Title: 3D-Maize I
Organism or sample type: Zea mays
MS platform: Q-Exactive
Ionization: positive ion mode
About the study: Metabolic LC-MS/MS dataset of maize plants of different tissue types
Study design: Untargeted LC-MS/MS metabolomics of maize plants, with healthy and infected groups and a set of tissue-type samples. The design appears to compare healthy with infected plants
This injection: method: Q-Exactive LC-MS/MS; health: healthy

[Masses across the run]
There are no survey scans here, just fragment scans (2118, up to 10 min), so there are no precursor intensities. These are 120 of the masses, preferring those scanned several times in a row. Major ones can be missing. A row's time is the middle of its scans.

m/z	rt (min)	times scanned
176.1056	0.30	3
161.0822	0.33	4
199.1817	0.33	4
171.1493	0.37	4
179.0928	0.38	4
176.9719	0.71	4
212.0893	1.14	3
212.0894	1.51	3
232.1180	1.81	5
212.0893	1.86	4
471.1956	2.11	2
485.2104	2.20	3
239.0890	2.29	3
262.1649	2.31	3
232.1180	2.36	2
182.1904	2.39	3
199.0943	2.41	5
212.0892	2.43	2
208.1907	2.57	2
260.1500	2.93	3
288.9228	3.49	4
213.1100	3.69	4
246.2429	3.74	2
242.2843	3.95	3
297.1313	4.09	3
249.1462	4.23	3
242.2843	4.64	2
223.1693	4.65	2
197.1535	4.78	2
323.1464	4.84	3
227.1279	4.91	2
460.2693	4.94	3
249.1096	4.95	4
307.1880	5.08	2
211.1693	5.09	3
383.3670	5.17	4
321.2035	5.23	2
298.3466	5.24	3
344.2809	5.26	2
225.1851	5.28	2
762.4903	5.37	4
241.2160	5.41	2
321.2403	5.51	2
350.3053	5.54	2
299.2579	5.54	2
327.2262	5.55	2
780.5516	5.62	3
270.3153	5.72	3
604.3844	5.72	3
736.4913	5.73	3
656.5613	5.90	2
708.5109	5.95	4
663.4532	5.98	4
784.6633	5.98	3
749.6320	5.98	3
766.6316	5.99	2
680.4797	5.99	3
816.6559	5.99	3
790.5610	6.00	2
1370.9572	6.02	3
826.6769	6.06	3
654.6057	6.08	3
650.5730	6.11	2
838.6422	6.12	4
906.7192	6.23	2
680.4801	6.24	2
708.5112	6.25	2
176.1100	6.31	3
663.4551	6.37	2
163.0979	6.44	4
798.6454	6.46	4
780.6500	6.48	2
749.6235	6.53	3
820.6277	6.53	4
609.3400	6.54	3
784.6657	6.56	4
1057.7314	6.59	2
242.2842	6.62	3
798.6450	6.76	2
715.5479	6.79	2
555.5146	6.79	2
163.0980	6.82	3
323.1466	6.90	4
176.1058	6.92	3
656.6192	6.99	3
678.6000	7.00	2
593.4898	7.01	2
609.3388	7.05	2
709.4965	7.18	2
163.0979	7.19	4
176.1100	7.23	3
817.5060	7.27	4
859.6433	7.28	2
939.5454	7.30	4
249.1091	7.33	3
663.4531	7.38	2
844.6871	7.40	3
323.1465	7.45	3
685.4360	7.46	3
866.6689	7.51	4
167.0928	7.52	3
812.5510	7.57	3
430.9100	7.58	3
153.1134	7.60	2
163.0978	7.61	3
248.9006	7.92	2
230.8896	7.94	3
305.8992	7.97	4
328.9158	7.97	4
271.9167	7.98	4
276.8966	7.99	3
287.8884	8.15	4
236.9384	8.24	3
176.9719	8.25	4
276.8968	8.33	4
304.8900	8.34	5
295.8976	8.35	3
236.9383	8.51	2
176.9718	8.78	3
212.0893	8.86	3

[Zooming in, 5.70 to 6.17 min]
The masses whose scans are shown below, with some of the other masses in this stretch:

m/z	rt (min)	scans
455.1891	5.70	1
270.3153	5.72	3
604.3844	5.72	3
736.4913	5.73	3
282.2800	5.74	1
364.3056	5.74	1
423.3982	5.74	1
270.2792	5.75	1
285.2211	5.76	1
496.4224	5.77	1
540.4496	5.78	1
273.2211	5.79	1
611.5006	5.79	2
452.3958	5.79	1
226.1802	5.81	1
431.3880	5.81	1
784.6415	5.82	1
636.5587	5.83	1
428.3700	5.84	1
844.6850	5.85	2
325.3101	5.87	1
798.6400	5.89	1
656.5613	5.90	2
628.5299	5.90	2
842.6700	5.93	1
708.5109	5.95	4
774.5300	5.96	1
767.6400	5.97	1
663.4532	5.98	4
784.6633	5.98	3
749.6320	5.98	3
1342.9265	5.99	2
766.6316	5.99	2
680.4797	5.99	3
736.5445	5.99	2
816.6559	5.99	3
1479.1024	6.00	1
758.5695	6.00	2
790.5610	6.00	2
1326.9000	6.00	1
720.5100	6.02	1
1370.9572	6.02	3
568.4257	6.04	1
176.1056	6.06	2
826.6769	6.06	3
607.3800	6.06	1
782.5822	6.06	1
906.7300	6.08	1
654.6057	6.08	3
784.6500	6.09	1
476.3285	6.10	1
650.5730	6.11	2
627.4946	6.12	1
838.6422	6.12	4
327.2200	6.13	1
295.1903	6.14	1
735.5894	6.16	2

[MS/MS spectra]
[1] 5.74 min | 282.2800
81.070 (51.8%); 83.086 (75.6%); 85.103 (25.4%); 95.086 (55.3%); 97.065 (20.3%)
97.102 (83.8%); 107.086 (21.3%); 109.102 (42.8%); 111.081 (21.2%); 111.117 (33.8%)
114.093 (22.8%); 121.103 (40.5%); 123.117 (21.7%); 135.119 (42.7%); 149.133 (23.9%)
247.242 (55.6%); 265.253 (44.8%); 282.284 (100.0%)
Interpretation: Fragments with one fitting formula: 123.117 C9H15+, 111.117 C8H15+, 111.081 C7H11O+, 109.102 C8H13+, 97.102 C7H13+, 97.065 C6H9O+, 95.086 C7H11+, 83.086 C6H11+, 81.070 C6H9+.

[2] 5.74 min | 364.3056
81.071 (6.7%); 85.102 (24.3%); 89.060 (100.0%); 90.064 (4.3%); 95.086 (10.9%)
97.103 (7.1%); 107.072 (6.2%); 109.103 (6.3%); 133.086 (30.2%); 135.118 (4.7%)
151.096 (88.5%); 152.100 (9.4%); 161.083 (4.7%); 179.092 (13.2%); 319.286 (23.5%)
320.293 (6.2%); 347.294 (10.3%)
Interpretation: Tentatively 2-[2-(2-dodecoxyethoxy)ethoxy]ethyl formate, CCCCCCCCCCCCOCCOCCOCCOC=O or a related isomer (C19H38O5, [M+NH4]+). (p = 0.61).
Peak formulas, by exact mass:
m/z 319.286 C18H39O4+ loss of CH3NO
m/z 179.092 C7H15O5+
m/z 151.096 C6H15O4+
m/z 135.118 C10H15+
m/z 97.103 C7H13+
m/z 95.086 C7H11+
m/z 85.102 C6H13+

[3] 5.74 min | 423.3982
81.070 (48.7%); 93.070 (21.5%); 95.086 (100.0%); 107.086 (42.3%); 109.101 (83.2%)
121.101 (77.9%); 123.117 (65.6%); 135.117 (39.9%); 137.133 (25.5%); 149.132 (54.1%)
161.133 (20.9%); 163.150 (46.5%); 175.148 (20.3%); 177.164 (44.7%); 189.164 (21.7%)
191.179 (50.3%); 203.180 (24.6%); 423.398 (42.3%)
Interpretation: Ion formula C31H51+; adduct and structure open. (p = 0.92).
Peak formulas, by exact mass:
m/z 423.398 C31H51+ precursor
m/z 203.180 C15H23+
m/z 177.164 C13H21+
m/z 175.148 C13H19+
m/z 161.133 C12H17+
m/z 149.132 C11H17+
m/z 137.133 C10H17+
m/z 135.117 C10H15+
m/z 123.117 C9H15+
m/z 121.101 C9H13+
m/z 109.101 C8H13+
m/z 107.086 C8H11+
m/z 95.086 C7H11+
m/z 93.070 C7H9+
m/z 81.070 C6H9+

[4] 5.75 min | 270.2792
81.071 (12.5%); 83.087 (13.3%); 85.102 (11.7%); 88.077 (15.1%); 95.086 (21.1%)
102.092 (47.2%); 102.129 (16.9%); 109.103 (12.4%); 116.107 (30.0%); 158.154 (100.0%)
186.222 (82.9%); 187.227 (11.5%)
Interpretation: Tentative formulas, best first: C17H36NO+, score 0.88. Top candidate: [M+H]+ of C17H35NO. Assuming C17H36NO+: fragment formulas: 186.222 C12H28N+, 158.154 C9H20NO+, 116.107 C6H14NO+, 102.129 C6H16N+, 102.092 C5H12NO+, 95.086 C7H11+, 88.077 C4H10NO+, 85.102 C6H13+, 83.087 C6H11+, 81.071 C6H9+.

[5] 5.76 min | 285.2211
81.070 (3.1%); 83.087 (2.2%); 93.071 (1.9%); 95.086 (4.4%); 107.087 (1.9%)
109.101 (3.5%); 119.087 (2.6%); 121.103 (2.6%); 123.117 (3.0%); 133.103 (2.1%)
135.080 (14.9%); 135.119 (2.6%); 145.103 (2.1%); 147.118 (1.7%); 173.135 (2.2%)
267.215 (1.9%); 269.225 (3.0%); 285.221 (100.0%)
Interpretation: Ion formula C20H29O+; adduct and structure open. This scan alone may not settle the call.

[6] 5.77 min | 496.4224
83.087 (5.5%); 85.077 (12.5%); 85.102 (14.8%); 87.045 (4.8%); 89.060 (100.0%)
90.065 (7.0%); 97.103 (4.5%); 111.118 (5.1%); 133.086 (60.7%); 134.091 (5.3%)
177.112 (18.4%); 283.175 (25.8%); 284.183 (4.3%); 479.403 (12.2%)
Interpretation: C26H58NO7+; most likely C26H54O7 as [M+NH4]+. No structure assigned. This scan alone may not settle the call. (p = 0.82).
Peak formulas, by exact mass:
m/z 283.175 C12H27O7+
m/z 111.118 C8H15+
m/z 87.045 C4H7O2+
m/z 85.102 C6H13+
Chance of each structure for C26H54O7 [M+NH4]+:
3,6,9,12,15,18-Hexaoxadotriacontan-1-ol, CCCCCCCCCCCCCCOCCOCCOCCOCCOCCOCCO, p=28%
CCCCCCCCCCCCC(C)OCCOCCOCCOCCOCCOCCO (in silico), p=5%
something else, p=67%

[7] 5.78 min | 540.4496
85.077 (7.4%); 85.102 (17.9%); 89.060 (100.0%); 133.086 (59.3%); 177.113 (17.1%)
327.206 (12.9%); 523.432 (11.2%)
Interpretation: Tentatively CCCCCCCCCCCCCCOCCOCCOCCOCCOCCOCCOCCO or a related isomer (C28H58O8, [M+NH4]+). (p = 0.51). Likely class: Organooxygen compounds.
Peak formulas, by exact mass:
m/z 85.102 C6H13+

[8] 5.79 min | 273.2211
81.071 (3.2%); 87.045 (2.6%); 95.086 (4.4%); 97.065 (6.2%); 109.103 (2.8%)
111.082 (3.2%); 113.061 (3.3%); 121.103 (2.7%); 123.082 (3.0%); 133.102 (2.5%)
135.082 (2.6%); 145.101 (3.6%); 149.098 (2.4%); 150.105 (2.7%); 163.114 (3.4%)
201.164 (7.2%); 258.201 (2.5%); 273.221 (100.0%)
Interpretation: Ion formula C19H29O+; adduct and structure open. This scan alone may not settle the call. (p = 0.98).
Peak formulas, by exact mass:
m/z 273.221 C19H29O+ precursor
m/z 201.164 C15H21+ loss of C4H8O
m/z 150.105 C10H14O+•
m/z 149.098 C10H13O+
m/z 145.101 C11H13+
m/z 135.082 C9H11O+
m/z 133.102 C10H13+
m/z 121.103 C9H13+
m/z 111.082 C7H11O+
m/z 109.103 C8H13+
m/z 97.065 C6H9O+
m/z 95.086 C7H11+

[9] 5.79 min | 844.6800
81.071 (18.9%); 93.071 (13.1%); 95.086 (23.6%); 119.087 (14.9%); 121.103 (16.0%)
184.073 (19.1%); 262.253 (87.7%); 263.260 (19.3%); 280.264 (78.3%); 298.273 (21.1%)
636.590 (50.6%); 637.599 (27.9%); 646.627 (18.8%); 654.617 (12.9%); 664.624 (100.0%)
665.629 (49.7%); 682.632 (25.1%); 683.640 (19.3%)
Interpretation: Tentatively the lipid HexCer 42:2;O4 (C48H91NO10, [M+H]+). What was isolated is the M+2 isotope of that ion. (p = 0.66)

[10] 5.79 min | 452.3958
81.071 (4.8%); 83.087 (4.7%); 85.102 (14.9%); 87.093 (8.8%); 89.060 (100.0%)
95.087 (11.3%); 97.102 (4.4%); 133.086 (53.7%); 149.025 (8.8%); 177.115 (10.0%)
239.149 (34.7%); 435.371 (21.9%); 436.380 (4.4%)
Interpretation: Tentatively CCCCCCCCCCCCCCOCCOCCOCCOCCOCCO or a related isomer (C24H50O6, [M+NH4]+). (p = 0.53). Likely class: Organooxygen compounds.
Peak formulas, by exact mass:
m/z 435.371 C24H51O6+ loss of NH3
m/z 97.102 C7H13+
m/z 85.102 C6H13+
m/z 83.087 C6H11+
m/z 81.071 C6H9+

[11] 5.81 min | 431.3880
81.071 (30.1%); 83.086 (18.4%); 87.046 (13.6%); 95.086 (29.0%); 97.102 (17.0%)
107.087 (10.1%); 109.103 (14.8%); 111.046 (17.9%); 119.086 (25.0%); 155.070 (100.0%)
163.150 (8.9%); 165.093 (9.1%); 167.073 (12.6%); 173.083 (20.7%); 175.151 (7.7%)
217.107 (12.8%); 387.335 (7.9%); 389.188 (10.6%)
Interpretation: Fragments with one fitting formula: 119.086 C9H11+, 97.102 C7H13+, 95.086 C7H11+, 83.086 C6H11+, 81.071 C6H9+.

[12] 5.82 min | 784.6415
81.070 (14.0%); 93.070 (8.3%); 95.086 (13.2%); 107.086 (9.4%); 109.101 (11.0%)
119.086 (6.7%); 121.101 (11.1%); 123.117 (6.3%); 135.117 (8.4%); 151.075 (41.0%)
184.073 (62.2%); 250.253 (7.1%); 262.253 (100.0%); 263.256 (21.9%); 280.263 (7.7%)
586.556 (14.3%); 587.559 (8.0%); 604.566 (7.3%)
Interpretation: Fragments with one fitting formula: 135.117 C10H15+, 123.117 C9H15+, 121.101 C9H13+, 119.086 C9H11+, 109.101 C8H13+, 107.086 C8H11+, 95.086 C7H11+, 93.070 C7H9+, 81.070 C6H9+.

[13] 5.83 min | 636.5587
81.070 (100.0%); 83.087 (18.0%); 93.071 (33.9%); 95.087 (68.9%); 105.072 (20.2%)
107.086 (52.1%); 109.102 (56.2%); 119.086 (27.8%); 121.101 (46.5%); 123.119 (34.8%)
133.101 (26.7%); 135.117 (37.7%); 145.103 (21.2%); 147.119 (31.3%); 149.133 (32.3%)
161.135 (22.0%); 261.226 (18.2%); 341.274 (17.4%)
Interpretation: Fragments with one fitting formula: 149.133 C11H17+, 135.117 C10H15+, 133.101 C10H13+, 121.101 C9H13+, 119.086 C9H11+, 109.102 C8H13+, 107.086 C8H11+, 81.070 C6H9+.

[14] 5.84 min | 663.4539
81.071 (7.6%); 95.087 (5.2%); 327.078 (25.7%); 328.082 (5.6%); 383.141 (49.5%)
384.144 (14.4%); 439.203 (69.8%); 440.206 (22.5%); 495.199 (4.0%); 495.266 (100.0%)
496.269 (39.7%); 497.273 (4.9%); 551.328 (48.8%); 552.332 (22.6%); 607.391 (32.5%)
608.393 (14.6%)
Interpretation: Level 2: Tris(2,4-di-tert-butylphenyl)phosphate | C42H63O4P | [M+H]+ | c1cc(C(C)(C)C)cc(C(C)(C)C)c1OP(=O)(Oc1ccc(C(C)(C)C)cc1C(C)(C)C)Oc1ccc(C(C)(C)C)cc1C(C)(C)C. Class: Organic phosphoric acids and derivatives.
Peak formulas, by exact mass:
m/z 607.391 C38H56O4P+ loss of C4H8
m/z 439.203 C26H32O4P+
m/z 383.141 C22H24O4P+
m/z 327.078 C18H16O4P+

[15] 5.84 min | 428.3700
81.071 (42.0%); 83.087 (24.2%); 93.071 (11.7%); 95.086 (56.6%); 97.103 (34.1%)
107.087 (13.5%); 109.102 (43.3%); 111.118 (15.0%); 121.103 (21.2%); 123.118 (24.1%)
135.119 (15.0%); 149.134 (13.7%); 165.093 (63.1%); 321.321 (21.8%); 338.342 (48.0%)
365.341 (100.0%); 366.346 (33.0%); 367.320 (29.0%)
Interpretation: Fragments with one fitting formula: 121.103 C9H13+, 109.102 C8H13+, 107.087 C8H11+, 95.086 C7H11+, 93.071 C7H9+, 81.071 C6H9+.

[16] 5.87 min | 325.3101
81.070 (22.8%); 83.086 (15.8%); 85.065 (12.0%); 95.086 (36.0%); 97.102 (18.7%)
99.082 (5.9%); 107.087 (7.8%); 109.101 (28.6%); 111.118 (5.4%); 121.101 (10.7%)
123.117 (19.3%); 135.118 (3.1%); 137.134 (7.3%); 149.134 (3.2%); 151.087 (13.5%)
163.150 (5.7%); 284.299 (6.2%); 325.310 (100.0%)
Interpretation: C21H41O2+; most likely C21H40O2 as [M+H]+. No structure assigned. (p = 0.75).
Peak formulas, by exact mass:
m/z 325.310 C21H41O2+ precursor
m/z 149.134 C11H17+
m/z 135.118 C10H15+
m/z 123.117 C9H15+
m/z 121.101 C9H13+
m/z 111.118 C8H15+
m/z 109.101 C8H13+
m/z 107.087 C8H11+
m/z 99.082 C6H11O+
m/z 97.102 C7H13+
m/z 95.086 C7H11+
m/z 85.065 C5H9O+
m/z 83.086 C6H11+
m/z 81.070 C6H9+

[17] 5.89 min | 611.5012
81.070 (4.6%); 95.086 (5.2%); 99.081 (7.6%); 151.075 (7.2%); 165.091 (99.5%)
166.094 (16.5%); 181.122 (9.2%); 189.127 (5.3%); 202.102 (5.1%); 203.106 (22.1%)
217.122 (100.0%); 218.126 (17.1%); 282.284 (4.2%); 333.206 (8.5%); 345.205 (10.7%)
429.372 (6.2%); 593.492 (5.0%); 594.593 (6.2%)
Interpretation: Fragments with one fitting formula: 99.081 C6H11O+, 95.086 C7H11+.

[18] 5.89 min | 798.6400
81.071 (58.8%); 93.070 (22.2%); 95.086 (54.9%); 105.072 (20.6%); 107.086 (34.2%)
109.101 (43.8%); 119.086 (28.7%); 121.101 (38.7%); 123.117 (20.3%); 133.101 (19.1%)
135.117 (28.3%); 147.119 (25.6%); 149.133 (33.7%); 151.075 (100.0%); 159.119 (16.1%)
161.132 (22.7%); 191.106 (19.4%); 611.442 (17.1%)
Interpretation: Fragments with one fitting formula: 161.132 C12H17+, 149.133 C11H17+, 135.117 C10H15+, 133.101 C10H13+, 123.117 C9H15+, 121.101 C9H13+, 119.086 C9H11+, 109.101 C8H13+, 107.086 C8H11+, 95.086 C7H11+, 93.070 C7H9+, 81.071 C6H9+.

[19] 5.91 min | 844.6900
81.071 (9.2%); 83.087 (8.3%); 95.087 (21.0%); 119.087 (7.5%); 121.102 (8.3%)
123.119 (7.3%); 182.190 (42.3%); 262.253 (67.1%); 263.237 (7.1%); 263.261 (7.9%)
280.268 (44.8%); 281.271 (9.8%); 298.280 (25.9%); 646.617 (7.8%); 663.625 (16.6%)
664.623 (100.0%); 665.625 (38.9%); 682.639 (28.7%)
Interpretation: Ion formula C48H94NO10+; adduct and structure open.

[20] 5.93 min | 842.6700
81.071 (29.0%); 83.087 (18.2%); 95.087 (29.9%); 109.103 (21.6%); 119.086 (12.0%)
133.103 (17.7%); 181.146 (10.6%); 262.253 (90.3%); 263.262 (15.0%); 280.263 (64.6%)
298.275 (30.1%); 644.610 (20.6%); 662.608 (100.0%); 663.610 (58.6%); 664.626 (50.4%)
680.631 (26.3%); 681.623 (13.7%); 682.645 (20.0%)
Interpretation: Probably HexCer 42:2;O4, C48H91NO10, as [M+H]+. (p = 0.75).
Peak formulas, by exact mass:
m/z 681.623 C46H81O3+
m/z 664.626 C42H82NO4+
m/z 663.610 C46H79O2+
m/z 662.608 C42H80NO4+
m/z 644.610 C43H80O3+•
m/z 298.275 C18H36NO2+
m/z 119.086 C9H11+
m/z 95.087 C7H11+
m/z 81.071 C6H9+

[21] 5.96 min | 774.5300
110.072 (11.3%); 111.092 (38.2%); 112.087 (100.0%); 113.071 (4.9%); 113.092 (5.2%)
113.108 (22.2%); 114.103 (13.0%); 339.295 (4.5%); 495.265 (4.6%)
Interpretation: Fragments with one fitting formula: 114.103 C5H12N3+, 113.108 C6H13N2+, 112.087 C5H10N3+, 111.092 C6H11N2+, 110.072 C5H8N3+.

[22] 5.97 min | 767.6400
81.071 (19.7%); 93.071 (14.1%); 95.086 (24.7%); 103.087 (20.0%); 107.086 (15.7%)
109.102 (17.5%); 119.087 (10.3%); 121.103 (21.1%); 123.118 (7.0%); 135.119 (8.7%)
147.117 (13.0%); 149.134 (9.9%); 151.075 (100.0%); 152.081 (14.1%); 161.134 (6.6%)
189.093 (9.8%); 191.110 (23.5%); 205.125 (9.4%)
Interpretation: Fragments with one fitting formula: 161.134 C12H17+, 147.117 C11H15+, 123.118 C9H15+, 109.102 C8H13+, 107.086 C8H11+, 103.087 C4H11N2O+, 95.086 C7H11+, 81.071 C6H9+.

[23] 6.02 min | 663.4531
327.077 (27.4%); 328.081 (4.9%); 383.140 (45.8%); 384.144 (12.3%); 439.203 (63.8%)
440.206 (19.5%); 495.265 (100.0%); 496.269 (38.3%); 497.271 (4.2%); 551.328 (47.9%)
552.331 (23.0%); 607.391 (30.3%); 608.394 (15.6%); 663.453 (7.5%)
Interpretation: Tentative composition C42H64O4P+. Another ion of the same compound would help confirm this.

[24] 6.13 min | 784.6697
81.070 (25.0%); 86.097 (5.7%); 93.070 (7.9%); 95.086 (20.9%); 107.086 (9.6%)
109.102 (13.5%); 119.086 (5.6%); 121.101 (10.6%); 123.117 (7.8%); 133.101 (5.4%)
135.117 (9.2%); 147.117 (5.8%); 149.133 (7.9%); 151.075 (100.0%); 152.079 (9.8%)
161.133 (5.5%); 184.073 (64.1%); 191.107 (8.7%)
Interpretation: Fragments with one fitting formula: 161.133 C12H17+, 149.133 C11H17+, 147.117 C11H15+, 135.117 C10H15+, 133.101 C10H13+, 123.117 C9H15+, 121.101 C9H13+, 119.086 C9H11+, 109.102 C8H13+, 107.086 C8H11+, 95.086 C7H11+, 93.070 C7H9+, 86.097 C5H12N+, 81.070 C6H9+.

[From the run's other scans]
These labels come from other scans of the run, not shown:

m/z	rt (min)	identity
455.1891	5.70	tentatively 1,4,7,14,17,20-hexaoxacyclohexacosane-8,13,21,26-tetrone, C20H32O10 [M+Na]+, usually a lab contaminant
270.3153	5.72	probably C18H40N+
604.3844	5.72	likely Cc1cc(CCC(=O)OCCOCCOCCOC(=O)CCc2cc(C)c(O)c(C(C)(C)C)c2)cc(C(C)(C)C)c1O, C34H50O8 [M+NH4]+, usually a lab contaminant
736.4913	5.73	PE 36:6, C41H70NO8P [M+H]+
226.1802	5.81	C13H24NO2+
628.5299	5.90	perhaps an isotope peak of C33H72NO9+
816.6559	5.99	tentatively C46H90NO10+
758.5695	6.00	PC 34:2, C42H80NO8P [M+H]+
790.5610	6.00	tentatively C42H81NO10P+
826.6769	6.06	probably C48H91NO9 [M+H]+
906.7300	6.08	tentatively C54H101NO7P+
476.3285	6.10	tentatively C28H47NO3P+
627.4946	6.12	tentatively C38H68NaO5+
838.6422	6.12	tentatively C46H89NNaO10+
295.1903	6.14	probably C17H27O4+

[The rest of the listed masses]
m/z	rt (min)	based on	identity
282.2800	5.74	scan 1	unknown
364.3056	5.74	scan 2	tentatively 2-[2-(2-dodecoxyethoxy)ethoxy]ethyl formate or an isomer, C19H38O5 [M+NH4]+, usually a lab contaminant
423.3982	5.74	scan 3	C31H51+
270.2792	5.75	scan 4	unknown
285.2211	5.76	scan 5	probably C20H29O+
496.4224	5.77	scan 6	probably C26H54O7 [M+NH4]+
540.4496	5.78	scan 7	tentatively CCCCCCCCCCCCCCOCCOCCOCCOCCOCCOCCOCCO or an isomer, C28H58O8 [M+NH4]+, usually a lab contaminant
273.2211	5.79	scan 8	probably C19H29O+
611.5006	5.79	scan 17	unknown
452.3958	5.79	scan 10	tentatively CCCCCCCCCCCCCCOCCOCCOCCOCCOCCO or an isomer, C24H50O6 [M+NH4]+, usually a lab contaminant
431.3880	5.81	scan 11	unknown
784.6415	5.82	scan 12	unknown
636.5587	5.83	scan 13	unknown
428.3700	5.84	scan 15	unknown
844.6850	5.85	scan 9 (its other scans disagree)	perhaps an isotope peak of C48H92NO10+
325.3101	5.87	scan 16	probably C21H40O2 [M+H]+
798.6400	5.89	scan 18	unknown
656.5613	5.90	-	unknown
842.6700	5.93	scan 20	likely HexCer 42:2;O4, C48H91NO10 [M+H]+
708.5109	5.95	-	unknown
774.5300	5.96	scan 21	unknown
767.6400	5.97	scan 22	unknown
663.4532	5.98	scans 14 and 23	putatively Tris(2,4-di-tert-butylphenyl)phosphate, C42H63O4P [M+H]+, usually a lab contaminant
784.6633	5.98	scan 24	unknown
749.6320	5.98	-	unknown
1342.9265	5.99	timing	probably [2M+NH4]+ of the molecule that gives 663.4532 (putatively Tris(2,4-di-tert-butylphenyl)phosphate), usually a lab contaminant
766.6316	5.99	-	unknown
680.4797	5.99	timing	probably [M+NH4]+ of the molecule that gives 663.4532 (putatively Tris(2,4-di-tert-butylphenyl)phosphate), usually a lab contaminant
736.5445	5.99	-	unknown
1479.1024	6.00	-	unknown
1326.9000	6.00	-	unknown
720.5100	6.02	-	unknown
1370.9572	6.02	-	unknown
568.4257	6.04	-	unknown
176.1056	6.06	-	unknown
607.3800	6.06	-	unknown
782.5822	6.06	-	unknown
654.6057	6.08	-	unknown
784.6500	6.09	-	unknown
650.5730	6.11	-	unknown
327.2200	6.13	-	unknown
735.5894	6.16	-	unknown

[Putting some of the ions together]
- At 5.98 min, 3 masses probably come from one molecule, putatively Tris(2,4-di-tert-butylphenyl)phosphate (C42H63O4P), usually a lab contaminant: 663.4532 [M+H]+, 680.4797 [M+NH4]+ and 1342.9265 [2M+NH4]+.